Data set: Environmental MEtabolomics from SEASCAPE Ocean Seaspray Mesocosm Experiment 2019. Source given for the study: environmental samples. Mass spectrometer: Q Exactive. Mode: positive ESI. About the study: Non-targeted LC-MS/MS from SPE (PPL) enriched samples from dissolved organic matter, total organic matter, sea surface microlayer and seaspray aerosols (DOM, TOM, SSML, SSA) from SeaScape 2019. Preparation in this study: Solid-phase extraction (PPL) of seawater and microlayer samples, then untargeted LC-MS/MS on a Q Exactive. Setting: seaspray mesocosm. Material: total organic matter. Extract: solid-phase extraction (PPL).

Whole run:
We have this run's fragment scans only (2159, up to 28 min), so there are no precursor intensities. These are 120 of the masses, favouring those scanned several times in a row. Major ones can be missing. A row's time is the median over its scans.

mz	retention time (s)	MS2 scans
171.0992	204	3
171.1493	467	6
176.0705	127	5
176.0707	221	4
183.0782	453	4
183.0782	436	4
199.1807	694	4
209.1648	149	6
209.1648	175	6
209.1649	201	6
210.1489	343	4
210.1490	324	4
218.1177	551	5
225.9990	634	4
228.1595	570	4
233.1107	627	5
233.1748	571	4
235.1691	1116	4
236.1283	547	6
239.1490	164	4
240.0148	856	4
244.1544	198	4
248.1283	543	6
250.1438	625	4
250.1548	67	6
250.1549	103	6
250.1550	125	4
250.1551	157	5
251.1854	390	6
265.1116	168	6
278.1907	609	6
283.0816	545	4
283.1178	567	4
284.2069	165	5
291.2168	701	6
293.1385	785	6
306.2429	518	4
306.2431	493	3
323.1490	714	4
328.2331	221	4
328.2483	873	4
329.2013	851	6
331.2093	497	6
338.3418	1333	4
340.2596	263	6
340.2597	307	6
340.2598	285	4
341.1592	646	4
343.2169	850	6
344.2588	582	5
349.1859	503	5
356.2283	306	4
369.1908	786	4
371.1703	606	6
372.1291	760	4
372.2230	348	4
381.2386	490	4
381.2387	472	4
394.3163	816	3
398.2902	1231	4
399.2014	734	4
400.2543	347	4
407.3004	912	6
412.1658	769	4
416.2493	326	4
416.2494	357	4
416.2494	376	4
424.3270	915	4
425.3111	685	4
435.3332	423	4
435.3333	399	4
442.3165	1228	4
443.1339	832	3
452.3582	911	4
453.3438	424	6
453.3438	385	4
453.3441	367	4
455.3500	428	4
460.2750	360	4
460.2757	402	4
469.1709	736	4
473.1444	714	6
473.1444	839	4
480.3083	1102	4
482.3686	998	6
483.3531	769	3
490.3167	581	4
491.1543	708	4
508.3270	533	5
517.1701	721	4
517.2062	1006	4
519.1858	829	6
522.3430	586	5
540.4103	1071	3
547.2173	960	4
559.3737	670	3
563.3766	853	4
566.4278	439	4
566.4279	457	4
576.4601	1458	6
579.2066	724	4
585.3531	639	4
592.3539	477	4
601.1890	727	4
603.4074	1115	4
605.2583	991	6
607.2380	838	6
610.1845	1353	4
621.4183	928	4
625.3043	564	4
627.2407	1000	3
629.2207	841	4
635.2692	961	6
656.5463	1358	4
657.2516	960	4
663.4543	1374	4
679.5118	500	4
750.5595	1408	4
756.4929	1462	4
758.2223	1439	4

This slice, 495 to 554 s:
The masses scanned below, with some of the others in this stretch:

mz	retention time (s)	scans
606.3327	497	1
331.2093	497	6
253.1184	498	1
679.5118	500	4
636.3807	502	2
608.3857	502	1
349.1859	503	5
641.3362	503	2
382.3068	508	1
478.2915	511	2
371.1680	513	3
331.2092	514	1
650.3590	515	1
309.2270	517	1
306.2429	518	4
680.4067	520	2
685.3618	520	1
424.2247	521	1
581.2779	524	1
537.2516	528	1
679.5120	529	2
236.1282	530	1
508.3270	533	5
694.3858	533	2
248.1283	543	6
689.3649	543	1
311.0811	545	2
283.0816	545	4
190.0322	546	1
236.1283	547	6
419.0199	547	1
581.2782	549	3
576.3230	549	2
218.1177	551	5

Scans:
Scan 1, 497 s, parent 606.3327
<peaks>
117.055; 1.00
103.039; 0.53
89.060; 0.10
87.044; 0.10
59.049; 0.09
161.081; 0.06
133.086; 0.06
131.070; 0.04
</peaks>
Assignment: [M+NH4]+ of C25H48O15, probably COC(=O)COCCOCCOCCOCCOCCOCCOCCOCCOCCOCCOCC(=O)O. (p = 0.71). Likely class: Carboxylic acids and derivatives.
Assigned peaks:
  59.049 C3H7O+
  87.044 C4H7O2+
  89.060 C4H9O2+
  103.039 C4H7O3+
  117.055 C5H9O3+ (piece *CCOCC(=O)OC)
  131.070 C6H11O3+
  133.086 C6H13O3+
  161.081 C7H13O4+ (piece *CCOCCOCC(=O)OC)
Possible structures for C25H48O15 [M+NH4]+ (probability):
  COC(=O)COCCOCCOCCOCCOCCOCCOCCOCCOCCOCCOCC(=O)O, p=71%
  something else, p=29%

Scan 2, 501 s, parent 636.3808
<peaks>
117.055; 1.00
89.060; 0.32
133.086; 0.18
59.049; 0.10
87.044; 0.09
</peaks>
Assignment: [M+NH4]+ of C27H54O15, probably COC(=O)COCCOCCOCCOCCOCCOCCOCCOCCOCCOCCOCCOCCO. (p = 0.74). Likely class: Carboxylic acids and derivatives.
Assigned peaks:
  59.049 C3H7O+
  87.044 C4H7O2+
  89.060 C4H9O2+ (piece *CCOCCO)
  117.055 C5H9O3+
  133.086 C6H13O3+ (piece *CCOCCOCCO)
Possible structures for C27H54O15 [M+NH4]+ (probability):
  COC(=O)COCCOCCOCCOCCOCCOCCOCCOCCOCCOCCOCCOCCO, p=74%
  O=C(O)CCOCCOCCOCCOCCOCCOCCOCCOCCOCCOCCOCCOCCO, p=6%
  something else, p=20%

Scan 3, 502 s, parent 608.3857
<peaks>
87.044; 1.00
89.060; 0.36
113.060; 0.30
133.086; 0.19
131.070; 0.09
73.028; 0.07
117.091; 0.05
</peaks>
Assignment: [M+NH4]+ of C26H54O14, probably HO-PEG13-OH, OCCOCCOCCOCCOCCOCCOCCOCCOCCOCCOCCOCCOCCO. (p = 0.79). Likely class: Organooxygen compounds.
Assigned peaks:
  73.028 C3H5O2+
  87.044 C4H7O2+
  89.060 C4H9O2+ (piece *CCOCCO)
  113.060 C6H9O2+
  117.091 C6H13O2+
  131.070 C6H11O3+
  133.086 C6H13O3+ (piece *CCOCCOCCO)
Possible structures for C26H54O14 [M+NH4]+ (probability):
  HO-PEG13-OH, OCCOCCOCCOCCOCCOCCOCCOCCOCCOCCOCCOCCOCCO, p=79%
  something else, p=21%

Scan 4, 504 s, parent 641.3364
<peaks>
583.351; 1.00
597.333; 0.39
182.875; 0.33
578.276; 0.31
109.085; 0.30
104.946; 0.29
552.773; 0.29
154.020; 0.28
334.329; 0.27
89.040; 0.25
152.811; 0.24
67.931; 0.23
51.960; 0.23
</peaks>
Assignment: Comes out with scan 2, and together they fit one molecule, C27H54O15, as [M+NH4]+ there and [M+Na]+ here. The ion is then C27H54NaO15+.

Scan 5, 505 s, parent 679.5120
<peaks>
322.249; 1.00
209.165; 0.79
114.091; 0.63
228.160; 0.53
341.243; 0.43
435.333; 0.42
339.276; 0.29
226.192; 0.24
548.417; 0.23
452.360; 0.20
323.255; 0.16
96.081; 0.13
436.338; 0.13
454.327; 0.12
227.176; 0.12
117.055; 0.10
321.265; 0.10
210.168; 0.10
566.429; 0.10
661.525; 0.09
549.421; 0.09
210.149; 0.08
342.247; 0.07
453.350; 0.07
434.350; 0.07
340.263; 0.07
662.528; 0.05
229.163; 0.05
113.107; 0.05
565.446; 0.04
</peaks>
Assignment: Ion formula probably C36H67N6O6+. A better scan would help confirm this. (p = 0.78).
Assigned peaks:
  96.081 C6H10N+
  113.107 C6H13N2+
  114.091 C6H12NO+
  117.055 C5H9O3+
  209.165 C12H21N2O+
  210.149 C12H20NO2+
  226.192 C12H24N3O+
  227.176 C12H23N2O2+
  228.160 C12H22NO3+
  321.265 C18H33N4O+
  322.249 C18H32N3O2+
  339.276 C18H35N4O2+
  340.263 C23H34NO+
  341.243 C18H33N2O4+
  435.333 C24H43N4O3+
  452.360 C24H46N5O3+
  454.327 C24H44N3O5+
  548.417 C30H54N5O4+

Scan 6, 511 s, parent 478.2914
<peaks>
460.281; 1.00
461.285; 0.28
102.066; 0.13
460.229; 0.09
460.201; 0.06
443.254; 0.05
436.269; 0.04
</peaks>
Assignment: Ion C25H40N3O6+, likely [M+H]+ of C25H39N3O6; structure open. (p = 0.87).
Assigned peaks:
  102.066 C3H8N3O+
  436.269 C24H38NO6+
  443.254 C25H35N2O5+
  460.281 C25H38N3O5+

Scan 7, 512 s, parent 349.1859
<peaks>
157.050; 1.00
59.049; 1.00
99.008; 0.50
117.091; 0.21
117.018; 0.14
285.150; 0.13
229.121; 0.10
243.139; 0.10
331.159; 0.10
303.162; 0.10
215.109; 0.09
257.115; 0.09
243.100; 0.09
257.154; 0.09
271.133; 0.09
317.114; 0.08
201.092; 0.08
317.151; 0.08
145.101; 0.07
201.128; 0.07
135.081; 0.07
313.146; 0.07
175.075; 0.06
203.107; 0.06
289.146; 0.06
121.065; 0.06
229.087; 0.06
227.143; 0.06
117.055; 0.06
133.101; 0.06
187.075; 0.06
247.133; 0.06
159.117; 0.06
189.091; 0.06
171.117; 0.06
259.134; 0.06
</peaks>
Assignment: Ion C16H29O8+, likely [M+H]+ of C16H28O8; structure open. (p = 0.90).
Assigned peaks:
  59.049 C3H7O+
  99.008 C4H3O3+
  117.018 C4H5O4+
  117.055 C5H9O3+
  117.091 C6H13O2+
  121.065 C8H9O+
  133.101 C10H13+
  135.081 C9H11O+
  145.101 C11H13+
  157.050 C7H9O4+
  159.117 C12H15+
  171.117 C13H15+
  175.075 C11H11O2+
  187.075 C12H11O2+
  189.091 C12H13O2+
  201.092 C13H13O2+
  201.128 C14H17O+
  203.107 C13H15O2+
  247.133 C15H19O3+

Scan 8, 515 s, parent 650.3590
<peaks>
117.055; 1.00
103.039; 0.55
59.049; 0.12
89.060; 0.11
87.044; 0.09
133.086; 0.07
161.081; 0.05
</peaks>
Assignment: [M+NH4]+ of C27H52O16, probably COC(=O)COCCOCCOCCOCCOCCOCCOCCOCCOCCOCCOCCOCC(=O)O. (p = 0.71). Likely class: Carboxylic acids and derivatives.
Assigned peaks:
  59.049 C3H7O+
  87.044 C4H7O2+
  89.060 C4H9O2+
  103.039 C4H7O3+
  117.055 C5H9O3+ (piece *CCOCC(=O)OC)
  133.086 C6H13O3+
  161.081 C7H13O4+ (piece *CCOCCOCC(=O)OC)
Possible structures for C27H52O16 [M+NH4]+ (probability):
  COC(=O)COCCOCCOCCOCCOCCOCCOCCOCCOCCOCCOCCOCC(=O)O, p=71%
  something else, p=29%

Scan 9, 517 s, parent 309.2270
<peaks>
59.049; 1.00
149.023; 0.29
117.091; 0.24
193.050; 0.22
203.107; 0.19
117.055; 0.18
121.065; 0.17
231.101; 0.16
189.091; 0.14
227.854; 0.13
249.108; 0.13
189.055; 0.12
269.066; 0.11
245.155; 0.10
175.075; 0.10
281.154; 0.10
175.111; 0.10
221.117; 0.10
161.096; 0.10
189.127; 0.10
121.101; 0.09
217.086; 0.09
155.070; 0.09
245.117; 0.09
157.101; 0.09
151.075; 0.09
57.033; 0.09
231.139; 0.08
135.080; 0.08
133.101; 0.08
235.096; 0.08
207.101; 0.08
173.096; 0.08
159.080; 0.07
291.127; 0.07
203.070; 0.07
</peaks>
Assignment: Ion formula C15H33O6+; adduct and structure open. A better scan would help confirm this.

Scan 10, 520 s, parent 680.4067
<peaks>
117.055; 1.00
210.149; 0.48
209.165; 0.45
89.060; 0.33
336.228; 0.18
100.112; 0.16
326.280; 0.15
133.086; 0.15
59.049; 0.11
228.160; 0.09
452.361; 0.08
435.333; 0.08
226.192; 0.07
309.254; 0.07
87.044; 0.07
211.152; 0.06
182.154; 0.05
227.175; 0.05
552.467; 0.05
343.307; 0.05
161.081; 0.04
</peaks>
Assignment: Ion formula probably C29H62NO16+. (p = 0.85).
Assigned peaks:
  59.049 C3H7O+
  87.044 C4H7O2+
  89.060 C4H9O2+
  117.055 C5H9O3+
  133.086 C6H13O3+
  161.081 C7H13O4+
  182.154 C11H20NO+
  210.149 C12H20NO2+
  228.160 C12H22NO3+
  336.228 C20H32O4+•

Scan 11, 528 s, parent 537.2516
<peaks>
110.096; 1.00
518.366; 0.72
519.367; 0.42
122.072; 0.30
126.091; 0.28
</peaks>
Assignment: Ion formula probably C22H42NaO13+. This ion alone may not settle the call.

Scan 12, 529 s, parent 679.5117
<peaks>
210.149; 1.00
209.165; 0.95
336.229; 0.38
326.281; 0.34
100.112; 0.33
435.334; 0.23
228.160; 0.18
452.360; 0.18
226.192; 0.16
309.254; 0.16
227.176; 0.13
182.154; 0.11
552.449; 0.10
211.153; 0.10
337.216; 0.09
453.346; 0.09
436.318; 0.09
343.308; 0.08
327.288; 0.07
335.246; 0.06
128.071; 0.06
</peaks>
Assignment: Ion C36H67N6O6+, likely [M+H]+ of C36H66N6O6; structure open. A better scan would help confirm this. (p = 0.71).
Assigned peaks:
  100.112 C6H14N+
  128.071 C6H10NO2+
  182.154 C11H20NO+
  209.165 C12H21N2O+
  210.149 C12H20NO2+
  226.192 C12H24N3O+
  227.176 C12H23N2O2+
  228.160 C12H22NO3+
  309.254 C18H33N2O2+
  326.281 C18H36N3O2+
  336.229 C18H30N3O3+
  337.216 C23H29O2+
  435.334 C24H43N4O3+
  452.360 C24H46N5O3+
  552.449 C30H58N5O4+
Possible structures for C36H66N6O6 [M+H]+ (probability):
  O=C1CCCCC(=O)NCCCCCCNC(=O)CCCCC(=O)NCCCCCCNC(=O)CCCCC(=O)NCCCCCCN1, p=16%
  something else, p=84%

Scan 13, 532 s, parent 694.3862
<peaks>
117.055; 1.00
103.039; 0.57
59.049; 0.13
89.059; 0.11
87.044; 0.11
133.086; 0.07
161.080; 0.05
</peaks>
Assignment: [M+NH4]+ of C29H56O17; best candidate, uncertain: COC(=O)COCCOCCOCCOCCOCCOCCOCCOCCOCCOCCOCCOCCOCC(=O)O. (p = 0.62). Likely class: Carboxylic acids and derivatives.
Assigned peaks:
  59.049 C3H7O+
  87.044 C4H7O2+
  89.059 C4H9O2+
  103.039 C4H7O3+
  117.055 C5H9O3+
  133.086 C6H13O3+
  161.080 C7H13O4+
Possible structures for C29H56O17 [M+NH4]+ (probability):
  COC(=O)COCCOCCOCCOCCOCCOCCOCCOCCOCCOCCOCCOCCOCC(=O)O, p=62%
  something else, p=38%

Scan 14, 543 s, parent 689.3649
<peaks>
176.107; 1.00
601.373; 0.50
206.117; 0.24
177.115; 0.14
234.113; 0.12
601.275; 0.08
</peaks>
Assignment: Candidate ion formulas, none certain: C36H53N2O11+ 0.16.

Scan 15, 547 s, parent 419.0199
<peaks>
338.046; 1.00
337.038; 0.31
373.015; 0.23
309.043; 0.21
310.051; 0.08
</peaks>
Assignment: Candidate ion formulas, none certain: C19H13Cl2N2O5+ 0.51. Top candidate: [M+H]+ of C19H12Cl2N2O5. Assuming C19H13Cl2N2O5+: assigned product ions: 373.015 C18H11Cl2N2O3+, 337.038 C18H10ClN2O3+, 309.043 C17H10ClN2O2+. Neutral losses: CH2O2 to 373.015.

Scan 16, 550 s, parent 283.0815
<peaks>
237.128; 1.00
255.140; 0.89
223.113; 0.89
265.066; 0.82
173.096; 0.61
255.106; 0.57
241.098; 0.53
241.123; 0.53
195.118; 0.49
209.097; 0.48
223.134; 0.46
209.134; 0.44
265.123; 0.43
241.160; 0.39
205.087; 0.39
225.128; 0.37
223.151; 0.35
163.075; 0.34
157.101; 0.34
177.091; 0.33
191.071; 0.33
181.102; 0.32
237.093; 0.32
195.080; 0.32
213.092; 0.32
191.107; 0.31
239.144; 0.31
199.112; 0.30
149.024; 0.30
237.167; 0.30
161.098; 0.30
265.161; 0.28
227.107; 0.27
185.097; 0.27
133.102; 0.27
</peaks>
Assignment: Ion formula C13H15O7+; adduct and structure open. A better scan would help confirm this.

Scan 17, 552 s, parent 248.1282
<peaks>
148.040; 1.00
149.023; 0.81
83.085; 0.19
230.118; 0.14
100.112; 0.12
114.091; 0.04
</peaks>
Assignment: [M+H]+ of C14H17NO3, probably 2-(cyclohexylcarbamoyl)benzoic acid, O=C(O)c1ccccc1C(=O)NC1CCCCC1. (p = 0.76). Likely class: Benzene and substituted derivatives.
Assigned peaks:
  83.085 C6H11+ (piece *C1CCCCC1)
  100.112 C6H14N+ (piece *NC1CCCCC1)
  114.091 C6H12NO+
  148.040 C8H6NO2+
  149.023 C8H5O3+ (piece *C(=O)c1ccccc1C(=O)O)
  230.118 C14H16NO2+
Possible structures for C14H17NO3 [M+H]+ (probability):
  2-(cyclohexylcarbamoyl)benzoic acid, O=C(O)c1ccccc1C(=O)NC1CCCCC1, p=76%
  something else, p=24%

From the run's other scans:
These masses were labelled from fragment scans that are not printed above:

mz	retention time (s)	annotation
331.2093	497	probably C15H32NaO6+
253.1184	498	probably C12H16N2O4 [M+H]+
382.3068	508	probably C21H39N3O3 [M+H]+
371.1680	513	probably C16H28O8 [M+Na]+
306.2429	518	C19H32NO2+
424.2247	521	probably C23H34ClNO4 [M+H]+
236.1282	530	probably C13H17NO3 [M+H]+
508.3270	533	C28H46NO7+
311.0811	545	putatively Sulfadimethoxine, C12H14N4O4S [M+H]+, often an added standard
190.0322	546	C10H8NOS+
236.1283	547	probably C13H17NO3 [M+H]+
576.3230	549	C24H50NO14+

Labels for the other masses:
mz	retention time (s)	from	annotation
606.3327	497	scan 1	likely COC(=O)COCCOCCOCCOCCOCCOCCOCCOCCOCCOCCOCC(=O)O, C25H48O15 [M+NH4]+, usually a lab contaminant
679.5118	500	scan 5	tentatively C36H67N6O6+
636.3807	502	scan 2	likely COC(=O)COCCOCCOCCOCCOCCOCCOCCOCCOCCOCCOCCOCCO, C27H54O15 [M+NH4]+, usually a lab contaminant
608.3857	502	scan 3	likely HO-PEG13-OH, C26H54O14 [M+NH4]+, usually a lab contaminant
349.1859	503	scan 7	probably C16H28O8 [M+H]+
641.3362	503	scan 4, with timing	probably [M+Na]+ of the molecule that gives 636.3807 (C27H54O15), usually a lab contaminant
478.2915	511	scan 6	probably C25H39N3O6 [M+H]+
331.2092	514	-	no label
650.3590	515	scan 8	likely COC(=O)COCCOCCOCCOCCOCCOCCOCCOCCOCCOCCOCCOCC(=O)O, C27H52O16 [M+NH4]+, usually a lab contaminant
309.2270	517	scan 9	probably C15H33O6+
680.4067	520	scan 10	tentatively C29H62NO16+, in a PEG-type series, so probably a contaminant
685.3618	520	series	probably a PEG-type polymer or detergent, in a series 44.026 Da apart in neutral mass
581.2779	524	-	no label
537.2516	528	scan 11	tentatively C22H42NaO13+
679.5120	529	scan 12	probably C36H66N6O6 [M+H]+
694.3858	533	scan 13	tentatively COC(=O)COCCOCCOCCOCCOCCOCCOCCOCCOCCOCCOCCOCCOCC(=O)O, C29H56O17 [M+NH4]+, usually a lab contaminant
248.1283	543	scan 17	likely 2-(cyclohexylcarbamoyl)benzoic acid, C14H17NO3 [M+H]+
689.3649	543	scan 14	no label
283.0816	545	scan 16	probably C13H15O7+
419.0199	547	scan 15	no label
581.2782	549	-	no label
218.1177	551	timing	probably [M+H-H2O]+ of the molecule that gives 236.1283 (C13H17NO3)

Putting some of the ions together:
- At 502 s, 2 masses probably come from one molecule, likely COC(=O)COCCOCCOCCOCCOCCOCCOCCOCCOCCOCCOCCOCCO (C27H54O15), usually a lab contaminant: 636.3807 [M+NH4]+ and 641.3362 [M+Na]+.
- At 547 s, 2 masses probably come from one molecule, C13H17NO3: 236.1283 [M+H]+ and 218.1177 [M+H-H2O]+.